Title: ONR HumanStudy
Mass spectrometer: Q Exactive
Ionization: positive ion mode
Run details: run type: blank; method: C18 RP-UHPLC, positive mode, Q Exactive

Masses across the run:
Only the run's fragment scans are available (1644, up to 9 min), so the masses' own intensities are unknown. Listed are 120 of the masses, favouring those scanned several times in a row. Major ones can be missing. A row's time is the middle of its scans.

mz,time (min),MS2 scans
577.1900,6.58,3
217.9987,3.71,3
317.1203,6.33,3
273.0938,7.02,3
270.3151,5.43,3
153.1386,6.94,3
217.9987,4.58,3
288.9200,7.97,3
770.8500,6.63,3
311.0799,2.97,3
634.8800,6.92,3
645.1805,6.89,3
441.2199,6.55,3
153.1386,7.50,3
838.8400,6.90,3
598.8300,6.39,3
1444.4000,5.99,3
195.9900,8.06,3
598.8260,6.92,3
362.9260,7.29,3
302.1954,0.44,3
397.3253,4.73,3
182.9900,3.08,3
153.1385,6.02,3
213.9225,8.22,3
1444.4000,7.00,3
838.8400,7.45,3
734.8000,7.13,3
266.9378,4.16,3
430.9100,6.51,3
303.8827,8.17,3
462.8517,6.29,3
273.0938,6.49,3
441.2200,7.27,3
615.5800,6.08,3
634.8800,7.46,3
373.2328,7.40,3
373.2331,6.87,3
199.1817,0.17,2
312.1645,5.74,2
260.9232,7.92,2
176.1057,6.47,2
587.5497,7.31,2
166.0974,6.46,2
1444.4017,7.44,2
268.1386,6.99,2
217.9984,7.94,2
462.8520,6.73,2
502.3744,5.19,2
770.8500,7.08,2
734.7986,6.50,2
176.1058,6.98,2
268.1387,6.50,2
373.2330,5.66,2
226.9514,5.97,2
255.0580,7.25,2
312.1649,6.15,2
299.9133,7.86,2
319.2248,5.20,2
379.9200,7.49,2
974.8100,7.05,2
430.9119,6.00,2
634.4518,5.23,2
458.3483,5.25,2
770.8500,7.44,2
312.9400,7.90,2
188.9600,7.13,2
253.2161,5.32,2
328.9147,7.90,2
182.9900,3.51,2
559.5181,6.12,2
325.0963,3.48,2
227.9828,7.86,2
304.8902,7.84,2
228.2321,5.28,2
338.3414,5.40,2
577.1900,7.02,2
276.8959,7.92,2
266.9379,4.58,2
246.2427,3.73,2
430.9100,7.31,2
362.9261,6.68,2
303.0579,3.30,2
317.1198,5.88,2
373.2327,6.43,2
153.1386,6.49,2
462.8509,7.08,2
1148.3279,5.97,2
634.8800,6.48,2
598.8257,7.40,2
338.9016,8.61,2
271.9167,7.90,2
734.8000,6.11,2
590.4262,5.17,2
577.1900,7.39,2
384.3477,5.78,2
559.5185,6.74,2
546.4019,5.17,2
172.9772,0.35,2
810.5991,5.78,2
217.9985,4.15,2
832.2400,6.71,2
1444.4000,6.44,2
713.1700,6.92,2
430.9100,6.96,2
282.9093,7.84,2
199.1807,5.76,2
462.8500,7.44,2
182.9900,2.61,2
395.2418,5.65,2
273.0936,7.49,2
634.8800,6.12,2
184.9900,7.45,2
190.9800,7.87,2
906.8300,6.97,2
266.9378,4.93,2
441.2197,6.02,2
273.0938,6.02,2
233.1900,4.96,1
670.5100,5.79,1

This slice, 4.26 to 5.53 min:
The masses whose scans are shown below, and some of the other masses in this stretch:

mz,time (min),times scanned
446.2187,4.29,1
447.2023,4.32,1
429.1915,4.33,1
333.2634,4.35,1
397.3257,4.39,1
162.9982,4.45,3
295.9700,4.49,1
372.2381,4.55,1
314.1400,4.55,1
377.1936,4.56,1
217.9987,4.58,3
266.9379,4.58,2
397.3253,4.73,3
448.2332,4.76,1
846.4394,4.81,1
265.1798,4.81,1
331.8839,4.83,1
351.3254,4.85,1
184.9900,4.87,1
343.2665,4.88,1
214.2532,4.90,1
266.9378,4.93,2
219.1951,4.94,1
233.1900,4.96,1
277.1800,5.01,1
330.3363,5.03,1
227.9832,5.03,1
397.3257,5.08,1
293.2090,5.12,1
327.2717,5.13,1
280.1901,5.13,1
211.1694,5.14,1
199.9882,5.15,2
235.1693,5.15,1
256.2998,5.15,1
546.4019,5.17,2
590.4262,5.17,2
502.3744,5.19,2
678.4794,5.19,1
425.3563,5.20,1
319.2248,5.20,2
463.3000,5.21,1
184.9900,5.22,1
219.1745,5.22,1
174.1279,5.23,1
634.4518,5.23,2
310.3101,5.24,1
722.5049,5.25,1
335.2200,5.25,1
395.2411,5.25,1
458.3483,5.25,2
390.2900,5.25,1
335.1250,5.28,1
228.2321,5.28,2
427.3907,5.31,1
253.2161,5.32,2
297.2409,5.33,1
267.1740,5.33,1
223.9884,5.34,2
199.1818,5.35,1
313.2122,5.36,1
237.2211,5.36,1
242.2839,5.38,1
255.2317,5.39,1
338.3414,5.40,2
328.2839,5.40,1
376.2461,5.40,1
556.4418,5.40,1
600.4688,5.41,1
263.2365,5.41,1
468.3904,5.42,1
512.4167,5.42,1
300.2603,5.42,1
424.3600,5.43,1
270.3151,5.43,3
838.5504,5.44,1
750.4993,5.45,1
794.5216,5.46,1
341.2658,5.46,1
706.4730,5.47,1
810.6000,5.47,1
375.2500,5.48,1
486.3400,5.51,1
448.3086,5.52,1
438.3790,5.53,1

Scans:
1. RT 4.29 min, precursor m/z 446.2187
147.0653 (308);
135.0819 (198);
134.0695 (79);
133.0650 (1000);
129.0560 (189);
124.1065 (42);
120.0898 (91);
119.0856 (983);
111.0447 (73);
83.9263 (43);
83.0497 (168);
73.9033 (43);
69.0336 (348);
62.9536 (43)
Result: Best ion formula, uncertain: C24H32NO7+. Another ion of the same compound would help confirm this. Confidence 0.83.

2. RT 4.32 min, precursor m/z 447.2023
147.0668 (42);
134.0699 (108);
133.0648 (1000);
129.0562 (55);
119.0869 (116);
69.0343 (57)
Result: Ion C24H31O8+, likely [M+H]+ of C24H30O8; structure open. Confidence 0.89. Class: Benzene and substituted derivatives.

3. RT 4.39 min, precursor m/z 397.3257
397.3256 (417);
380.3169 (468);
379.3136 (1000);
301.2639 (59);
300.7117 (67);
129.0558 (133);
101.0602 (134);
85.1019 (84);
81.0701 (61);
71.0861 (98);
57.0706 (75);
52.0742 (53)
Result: Losses from the precursor: H2O to 379.3136.

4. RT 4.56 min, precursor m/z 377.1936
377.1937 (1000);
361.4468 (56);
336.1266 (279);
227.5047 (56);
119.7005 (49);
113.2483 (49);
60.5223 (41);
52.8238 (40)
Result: Best ion formula, uncertain: C19H30NaO6+. A better scan would help confirm this.

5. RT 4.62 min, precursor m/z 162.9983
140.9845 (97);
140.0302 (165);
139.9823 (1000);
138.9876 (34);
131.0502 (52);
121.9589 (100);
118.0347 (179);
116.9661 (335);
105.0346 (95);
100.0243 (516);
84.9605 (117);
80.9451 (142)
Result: Reads as inorganic or metal-containing ion. Confidence 0.80.

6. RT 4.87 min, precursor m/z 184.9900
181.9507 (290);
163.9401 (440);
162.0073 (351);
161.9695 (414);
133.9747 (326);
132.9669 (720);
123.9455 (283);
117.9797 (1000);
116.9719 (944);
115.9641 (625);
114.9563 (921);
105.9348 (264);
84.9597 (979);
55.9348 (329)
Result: Reads as inorganic or metal-containing ion. Confidence 0.80.

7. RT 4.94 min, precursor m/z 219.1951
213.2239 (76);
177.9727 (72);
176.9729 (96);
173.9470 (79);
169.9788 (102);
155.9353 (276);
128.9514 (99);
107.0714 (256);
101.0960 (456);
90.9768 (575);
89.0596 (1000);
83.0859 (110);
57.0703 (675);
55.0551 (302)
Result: [M+H]+ of C12H26O3; best candidate, uncertain: 1-[2-(2-butoxyethoxy)ethoxy]butane, CCCCOCCOCCOCCCC. Confidence 0.68. Class: Organooxygen compounds. A better scan would help confirm this.
Structure candidates for C12H26O3 [M+H]+, most likely first:
1-[2-(2-butoxyethoxy)ethoxy]butane, CCCCOCCOCCOCCCC (68%)
none of these (32%)

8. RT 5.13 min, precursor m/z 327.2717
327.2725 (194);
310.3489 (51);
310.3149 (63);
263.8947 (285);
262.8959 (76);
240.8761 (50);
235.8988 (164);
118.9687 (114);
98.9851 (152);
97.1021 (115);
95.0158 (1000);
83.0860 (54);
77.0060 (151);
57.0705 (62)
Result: Unassigned.

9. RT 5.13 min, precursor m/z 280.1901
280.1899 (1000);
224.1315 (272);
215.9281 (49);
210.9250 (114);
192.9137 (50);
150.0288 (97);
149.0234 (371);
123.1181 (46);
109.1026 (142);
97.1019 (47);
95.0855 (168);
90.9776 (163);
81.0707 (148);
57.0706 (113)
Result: Not annotated.

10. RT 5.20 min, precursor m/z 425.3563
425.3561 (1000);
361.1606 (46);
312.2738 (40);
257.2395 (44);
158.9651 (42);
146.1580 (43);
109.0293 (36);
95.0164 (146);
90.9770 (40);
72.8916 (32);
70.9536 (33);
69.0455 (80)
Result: No annotation.

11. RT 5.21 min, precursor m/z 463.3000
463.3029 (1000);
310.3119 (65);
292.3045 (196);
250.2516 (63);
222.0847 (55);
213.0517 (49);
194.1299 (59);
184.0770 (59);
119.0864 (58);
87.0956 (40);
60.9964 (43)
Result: Ion formula C25H44NaO6+; adduct and structure open. Another ion of the same compound would help confirm this.

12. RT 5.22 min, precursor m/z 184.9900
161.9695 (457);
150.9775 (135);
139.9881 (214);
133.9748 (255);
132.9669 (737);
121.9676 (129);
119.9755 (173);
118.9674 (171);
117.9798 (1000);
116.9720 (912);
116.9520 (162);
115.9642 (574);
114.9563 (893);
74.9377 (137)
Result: Reads as inorganic or metal-containing ion. Confidence 0.80.

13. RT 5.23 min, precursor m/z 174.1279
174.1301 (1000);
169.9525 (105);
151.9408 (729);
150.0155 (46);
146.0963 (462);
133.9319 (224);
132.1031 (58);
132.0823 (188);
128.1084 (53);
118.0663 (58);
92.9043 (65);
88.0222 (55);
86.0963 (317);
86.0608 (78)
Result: Losses from the precursor: C2H4 to 146.0963.

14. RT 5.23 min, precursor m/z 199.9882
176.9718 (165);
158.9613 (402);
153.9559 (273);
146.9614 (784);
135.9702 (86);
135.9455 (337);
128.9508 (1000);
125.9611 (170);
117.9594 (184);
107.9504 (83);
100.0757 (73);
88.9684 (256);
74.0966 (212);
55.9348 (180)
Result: Reads as inorganic or metal-containing ion. Confidence 0.80.

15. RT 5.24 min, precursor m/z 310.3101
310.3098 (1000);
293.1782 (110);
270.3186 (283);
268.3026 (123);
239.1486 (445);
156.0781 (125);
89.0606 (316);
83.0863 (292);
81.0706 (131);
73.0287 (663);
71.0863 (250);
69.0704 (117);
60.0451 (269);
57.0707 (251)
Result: Best ion formula, uncertain: C20H40NO+. Possibly formed in the source.

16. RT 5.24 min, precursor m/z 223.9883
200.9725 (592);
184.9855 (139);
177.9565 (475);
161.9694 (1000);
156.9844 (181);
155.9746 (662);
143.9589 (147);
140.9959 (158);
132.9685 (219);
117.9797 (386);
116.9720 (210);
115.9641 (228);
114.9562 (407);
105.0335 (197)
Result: Reads as inorganic or metal-containing ion. Confidence 0.80.

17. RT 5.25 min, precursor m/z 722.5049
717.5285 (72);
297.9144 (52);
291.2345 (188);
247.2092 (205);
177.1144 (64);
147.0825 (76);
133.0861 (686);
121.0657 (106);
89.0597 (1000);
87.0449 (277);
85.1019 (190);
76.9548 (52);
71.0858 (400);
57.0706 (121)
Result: Tentatively CCCCCCCCCc1ccc(OCCOCCOCCOCCOCCOCCOCCOCCOCCOCCOCCO)cc1 or a related isomer (C37H68O12, [M+NH4]+). Confidence 0.52. Class: Phenol ethers.
Structure candidates for C37H68O12 [M+NH4]+, most likely first:
CCCCCCCCCc1ccc(OCCOCCOCCOCCOCCOCCOCCOCCOCCOCCOCCO)cc1 (35%)
CCCCCCC(C)(C)c1ccc(OCCOCCOCCOCCOCCOCCOCCOCCOCCOCCOCCO)cc1 (11%)
CCC(C)CCC(CC)c1ccc(OCCOCCOCCOCCOCCOCCOCCOCCOCCOCCOCCO)cc1 (6%)
none of these (48%)

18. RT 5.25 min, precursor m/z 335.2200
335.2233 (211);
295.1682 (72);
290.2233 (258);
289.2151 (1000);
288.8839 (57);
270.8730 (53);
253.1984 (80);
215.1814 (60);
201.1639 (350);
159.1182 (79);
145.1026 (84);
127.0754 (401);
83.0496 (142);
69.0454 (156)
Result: Losses from the precursor: CH2O2 to 289.2151. Best ion formula, uncertain: C18H32NaO4+. A better scan would help confirm this. Confidence 0.69.

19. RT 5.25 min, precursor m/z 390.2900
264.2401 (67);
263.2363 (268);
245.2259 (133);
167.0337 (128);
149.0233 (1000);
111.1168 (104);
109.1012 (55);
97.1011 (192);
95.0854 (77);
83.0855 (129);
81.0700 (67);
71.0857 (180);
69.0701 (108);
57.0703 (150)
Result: Unassigned.

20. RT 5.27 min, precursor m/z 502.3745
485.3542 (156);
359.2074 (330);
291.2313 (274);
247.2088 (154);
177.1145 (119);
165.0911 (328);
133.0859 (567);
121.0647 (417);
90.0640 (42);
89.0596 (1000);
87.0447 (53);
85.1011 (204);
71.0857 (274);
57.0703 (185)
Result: Ion C27H52NO7+, likely [M+NH4]+ of C27H48O7; structure open. Confidence 0.97. Class: Benzene and substituted derivatives.
Structure candidates for C27H48O7 [M+NH4]+, most likely first:
CCCCCCC(C)(C)c1ccc(OCCOCCOCCOCCOCCOCCO)cc1 (21%)
CCCCCCCCCc1ccc(OCCOCCOCCOCCOCCOCCO)cc1 (14%)
none of these (65%)

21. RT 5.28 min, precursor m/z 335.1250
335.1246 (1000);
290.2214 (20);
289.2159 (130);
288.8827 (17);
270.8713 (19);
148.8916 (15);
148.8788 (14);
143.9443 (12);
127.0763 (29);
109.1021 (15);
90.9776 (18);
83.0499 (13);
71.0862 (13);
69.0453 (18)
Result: Ion formula C19H20NaO4+; adduct and structure open. Another ion of the same compound would help confirm this.

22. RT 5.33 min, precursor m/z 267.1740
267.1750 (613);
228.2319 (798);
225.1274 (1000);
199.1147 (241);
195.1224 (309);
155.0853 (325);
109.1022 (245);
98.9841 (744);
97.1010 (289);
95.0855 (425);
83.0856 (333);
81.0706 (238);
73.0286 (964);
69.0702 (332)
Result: Losses from the precursor: C3H6 to 225.1274. Best ion formula, uncertain: C19H23O+.

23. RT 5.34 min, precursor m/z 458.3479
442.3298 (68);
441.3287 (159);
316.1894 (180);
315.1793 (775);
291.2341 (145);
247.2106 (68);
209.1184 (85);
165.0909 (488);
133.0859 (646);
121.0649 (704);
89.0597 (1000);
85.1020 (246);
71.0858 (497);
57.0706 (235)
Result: Ion C25H48NO6+, likely [M+NH4]+ of C25H44O6; structure open. Confidence 0.96. Class: Benzene and substituted derivatives.
Structure candidates for C25H44O6 [M+NH4]+, most likely first:
CCCCCCC(C)(C)c1ccc(OCCOCCOCCOCCOCCO)cc1 (28%)
CCCCCCCCCc1ccc(OCCOCCOCCOCCOCCO)cc1 (14%)
none of these (58%)

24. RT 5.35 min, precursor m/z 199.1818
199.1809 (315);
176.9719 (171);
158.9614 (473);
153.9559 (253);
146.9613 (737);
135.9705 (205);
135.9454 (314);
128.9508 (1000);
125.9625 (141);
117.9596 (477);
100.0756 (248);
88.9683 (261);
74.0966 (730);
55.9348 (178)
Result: Best ion formula, uncertain: C11H23N2O+. A better scan would help confirm this. Some main peaks are unassigned, so the spectrum may be mixed.

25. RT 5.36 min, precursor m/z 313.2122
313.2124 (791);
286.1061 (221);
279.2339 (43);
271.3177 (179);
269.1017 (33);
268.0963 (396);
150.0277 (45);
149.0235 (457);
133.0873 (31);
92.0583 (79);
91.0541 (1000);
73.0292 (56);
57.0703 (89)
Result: No annotation.

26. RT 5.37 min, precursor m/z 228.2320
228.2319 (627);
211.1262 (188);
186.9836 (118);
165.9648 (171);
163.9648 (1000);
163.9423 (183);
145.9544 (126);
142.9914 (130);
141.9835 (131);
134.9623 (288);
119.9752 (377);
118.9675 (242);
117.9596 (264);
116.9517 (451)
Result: Reads as inorganic or metal-containing ion. Confidence 0.80.

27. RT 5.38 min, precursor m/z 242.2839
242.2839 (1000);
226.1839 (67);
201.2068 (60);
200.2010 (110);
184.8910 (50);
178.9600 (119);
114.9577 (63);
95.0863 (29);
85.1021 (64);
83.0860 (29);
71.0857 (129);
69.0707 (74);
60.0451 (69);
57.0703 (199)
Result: Ion formula C16H36N+; adduct and structure open.

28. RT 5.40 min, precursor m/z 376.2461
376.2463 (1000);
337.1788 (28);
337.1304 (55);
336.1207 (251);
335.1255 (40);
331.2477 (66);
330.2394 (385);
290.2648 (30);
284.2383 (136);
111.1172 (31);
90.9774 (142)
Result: Losses from the precursor: CH2O2 to 330.2394.

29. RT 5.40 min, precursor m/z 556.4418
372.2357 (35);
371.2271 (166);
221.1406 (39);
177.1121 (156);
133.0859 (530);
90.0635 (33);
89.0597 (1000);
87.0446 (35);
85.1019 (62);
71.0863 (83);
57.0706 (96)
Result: [M+NH4]+ of C28H58O9; probably Octaethylene glycol monododecyl ether, CCCCCCCCCCCCOCCOCCOCCOCCOCCOCCOCCOCCO or a near isomer. Confidence 0.73. Class: Organooxygen compounds.

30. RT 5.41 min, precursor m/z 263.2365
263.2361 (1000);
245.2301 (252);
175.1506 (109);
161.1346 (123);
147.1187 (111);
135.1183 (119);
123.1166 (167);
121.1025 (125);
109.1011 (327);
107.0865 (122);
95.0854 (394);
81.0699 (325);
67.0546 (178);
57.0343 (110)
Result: Ion formula C18H31O+; adduct and structure open. Confidence 1.00. Class: Fatty Acyls.

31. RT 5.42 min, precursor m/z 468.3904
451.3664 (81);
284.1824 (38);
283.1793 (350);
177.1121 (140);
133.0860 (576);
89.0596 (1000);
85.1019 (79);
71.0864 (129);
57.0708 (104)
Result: Ion C24H54NO7+, likely [M+NH4]+ of C24H50O7; structure open. Confidence 0.75. Class: Organooxygen compounds.
Structure candidates for C24H50O7 [M+NH4]+, most likely first:
Hexaethylene glycol monododecyl ether, CCCCCCCCCCCCOCCOCCOCCOCCOCCOCCO (14%)
CCCCCCCCCCC(C)OCCOCCOCCOCCOCCOCCO (in silico) (10%)
CC(C)CC(C)CC(CC(C)C)OCCOCCOCCOCCOCCOCCO (5%)
none of these (71%)

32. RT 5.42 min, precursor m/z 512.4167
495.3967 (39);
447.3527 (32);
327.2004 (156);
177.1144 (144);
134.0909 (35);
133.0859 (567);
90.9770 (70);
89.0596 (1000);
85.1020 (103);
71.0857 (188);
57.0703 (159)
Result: Tentatively Dodecylheptaglycol, CCCCCCCCCCCCOCCOCCOCCOCCOCCOCCOCCO or a related isomer (C26H54O8, [M+NH4]+). Confidence 0.52. Class: Organooxygen compounds.

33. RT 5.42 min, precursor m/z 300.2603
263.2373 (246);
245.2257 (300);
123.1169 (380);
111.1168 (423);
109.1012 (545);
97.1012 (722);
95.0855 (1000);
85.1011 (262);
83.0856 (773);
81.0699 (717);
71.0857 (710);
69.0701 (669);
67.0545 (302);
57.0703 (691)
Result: Best ion formula, uncertain: C18H35O3+. What was isolated is the M+1 isotope of that ion. Confidence 0.84.

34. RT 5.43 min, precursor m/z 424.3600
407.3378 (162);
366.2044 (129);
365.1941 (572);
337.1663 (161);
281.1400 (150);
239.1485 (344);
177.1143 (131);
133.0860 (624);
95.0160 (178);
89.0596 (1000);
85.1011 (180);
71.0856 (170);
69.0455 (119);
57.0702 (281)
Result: [M+NH4]+ of C22H46O6; probably Laureth-5, CCCCCCCCCCCCOCCOCCOCCOCCOCCO or a near isomer. Confidence 0.73. Class: Organooxygen compounds. A better scan would help confirm this.
Structure candidates for C22H46O6 [M+NH4]+, most likely first:
Laureth-5, CCCCCCCCCCCCOCCOCCOCCOCCOCCO (44%)
CCCCCCCCCCC(C)OCCOCCOCCOCCOCCO (15%)
CCCCCCCCCC(CC)OCCOCCOCCOCCOCCO (8%)
CCCCCCCC(CCCC)OCCOCCOCCOCCOCCO (4%)
none of these (29%)

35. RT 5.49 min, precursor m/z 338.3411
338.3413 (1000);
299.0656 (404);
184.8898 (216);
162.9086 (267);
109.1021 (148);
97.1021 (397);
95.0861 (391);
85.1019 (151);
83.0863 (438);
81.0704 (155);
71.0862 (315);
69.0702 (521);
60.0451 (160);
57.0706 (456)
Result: Ion formula C22H44NO+; adduct and structure open. Confidence 1.00.

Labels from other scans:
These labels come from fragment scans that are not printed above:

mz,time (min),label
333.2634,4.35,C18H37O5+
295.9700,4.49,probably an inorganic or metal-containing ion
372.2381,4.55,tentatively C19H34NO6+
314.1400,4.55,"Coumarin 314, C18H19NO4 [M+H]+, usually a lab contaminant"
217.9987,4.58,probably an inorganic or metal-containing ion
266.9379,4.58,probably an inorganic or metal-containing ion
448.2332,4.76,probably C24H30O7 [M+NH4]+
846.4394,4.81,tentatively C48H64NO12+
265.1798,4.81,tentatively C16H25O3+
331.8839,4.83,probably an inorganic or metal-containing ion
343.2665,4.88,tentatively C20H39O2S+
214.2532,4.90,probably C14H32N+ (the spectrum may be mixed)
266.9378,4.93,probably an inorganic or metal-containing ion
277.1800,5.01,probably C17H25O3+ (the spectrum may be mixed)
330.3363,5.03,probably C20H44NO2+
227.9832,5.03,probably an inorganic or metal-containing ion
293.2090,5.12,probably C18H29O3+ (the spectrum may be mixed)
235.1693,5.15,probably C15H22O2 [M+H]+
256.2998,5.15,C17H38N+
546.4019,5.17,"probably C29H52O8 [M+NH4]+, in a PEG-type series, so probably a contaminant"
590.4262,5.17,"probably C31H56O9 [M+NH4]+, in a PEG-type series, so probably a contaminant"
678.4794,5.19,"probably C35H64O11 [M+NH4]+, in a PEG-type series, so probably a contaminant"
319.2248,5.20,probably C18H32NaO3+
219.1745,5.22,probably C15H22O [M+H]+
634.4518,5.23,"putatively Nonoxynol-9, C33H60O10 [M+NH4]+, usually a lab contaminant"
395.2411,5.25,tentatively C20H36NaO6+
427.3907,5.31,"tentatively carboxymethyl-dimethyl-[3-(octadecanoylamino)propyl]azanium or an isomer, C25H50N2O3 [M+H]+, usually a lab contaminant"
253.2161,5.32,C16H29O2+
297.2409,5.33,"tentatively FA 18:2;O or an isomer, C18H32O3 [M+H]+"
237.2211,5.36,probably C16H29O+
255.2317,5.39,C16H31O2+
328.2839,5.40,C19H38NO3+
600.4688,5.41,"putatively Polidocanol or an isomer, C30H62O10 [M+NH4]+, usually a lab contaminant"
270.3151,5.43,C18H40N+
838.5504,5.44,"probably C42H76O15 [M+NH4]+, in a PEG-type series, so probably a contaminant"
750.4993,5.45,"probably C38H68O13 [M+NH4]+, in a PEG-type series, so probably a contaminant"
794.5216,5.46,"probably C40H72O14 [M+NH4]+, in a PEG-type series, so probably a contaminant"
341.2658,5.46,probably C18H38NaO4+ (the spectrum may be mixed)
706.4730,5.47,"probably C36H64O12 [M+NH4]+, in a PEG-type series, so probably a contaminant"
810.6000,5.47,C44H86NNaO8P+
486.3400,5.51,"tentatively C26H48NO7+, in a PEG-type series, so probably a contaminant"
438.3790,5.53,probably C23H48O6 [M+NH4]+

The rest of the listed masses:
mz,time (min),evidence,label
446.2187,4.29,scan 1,tentatively C24H32NO7+
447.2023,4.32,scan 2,probably C24H30O8 [M+H]+
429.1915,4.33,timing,probably [M+H-H2O]+ of the molecule that gives 447.2023 (C24H30O8)
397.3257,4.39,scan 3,not assigned
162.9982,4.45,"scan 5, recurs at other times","probably an inorganic or metal-containing ion (perhaps background, or a peak's tail)"
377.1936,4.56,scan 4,tentatively C19H30NaO6+
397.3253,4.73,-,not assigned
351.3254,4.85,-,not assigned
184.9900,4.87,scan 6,probably an inorganic or metal-containing ion
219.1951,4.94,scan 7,"tentatively 1-[2-(2-butoxyethoxy)ethoxy]butane, C12H26O3 [M+H]+, usually a lab contaminant"
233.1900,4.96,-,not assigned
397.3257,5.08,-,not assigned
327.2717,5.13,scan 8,not assigned
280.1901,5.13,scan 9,not assigned
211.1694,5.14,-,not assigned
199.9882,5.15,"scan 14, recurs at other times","probably an inorganic or metal-containing ion (perhaps background, or a peak's tail)"
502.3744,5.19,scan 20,"probably C27H48O7 [M+NH4]+, in a PEG-type series, so probably a contaminant"
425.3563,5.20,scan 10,not assigned
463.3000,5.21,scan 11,probably C25H44NaO6+
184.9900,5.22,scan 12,probably an inorganic or metal-containing ion
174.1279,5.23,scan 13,not assigned
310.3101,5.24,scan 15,tentatively C20H40NO+
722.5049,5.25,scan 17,"tentatively CCCCCCCCCc1ccc(OCCOCCOCCOCCOCCOCCOCCOCCOCCOCCOCCO)cc1 or an isomer, C37H68O12 [M+NH4]+, usually a lab contaminant"
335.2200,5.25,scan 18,tentatively C18H32NaO4+
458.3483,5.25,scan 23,"probably C25H44O6 [M+NH4]+, in a PEG-type series, so probably a contaminant"
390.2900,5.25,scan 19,not assigned
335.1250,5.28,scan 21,probably C19H20NaO4+
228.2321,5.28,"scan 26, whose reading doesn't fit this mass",not assigned
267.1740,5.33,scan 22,tentatively C19H23O+
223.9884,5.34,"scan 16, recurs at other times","probably an inorganic or metal-containing ion (perhaps background, or a peak's tail)"
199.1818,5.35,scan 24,tentatively C11H23N2O+ (the spectrum may be mixed)
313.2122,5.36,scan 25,not assigned
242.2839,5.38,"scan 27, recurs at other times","probably C16H36N+ (perhaps background, or a peak's tail)"
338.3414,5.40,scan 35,C22H44NO+
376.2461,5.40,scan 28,not assigned
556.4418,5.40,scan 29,"likely Octaethylene glycol monododecyl ether or an isomer, C28H58O9 [M+NH4]+, usually a lab contaminant"
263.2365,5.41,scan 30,C18H31O+
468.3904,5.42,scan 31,probably C24H50O7 [M+NH4]+
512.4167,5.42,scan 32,"tentatively Dodecylheptaglycol or an isomer, C26H54O8 [M+NH4]+, usually a lab contaminant"
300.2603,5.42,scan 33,perhaps an isotope peak of C18H35O3+
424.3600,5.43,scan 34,"likely Laureth-5 or an isomer, C22H46O6 [M+NH4]+, usually a lab contaminant"
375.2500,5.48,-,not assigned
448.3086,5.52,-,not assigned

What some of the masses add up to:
- At 4.32 min, 2 masses probably come from one molecule, C24H30O8: 447.2023 [M+H]+ and 429.1915 [M+H-H2O]+.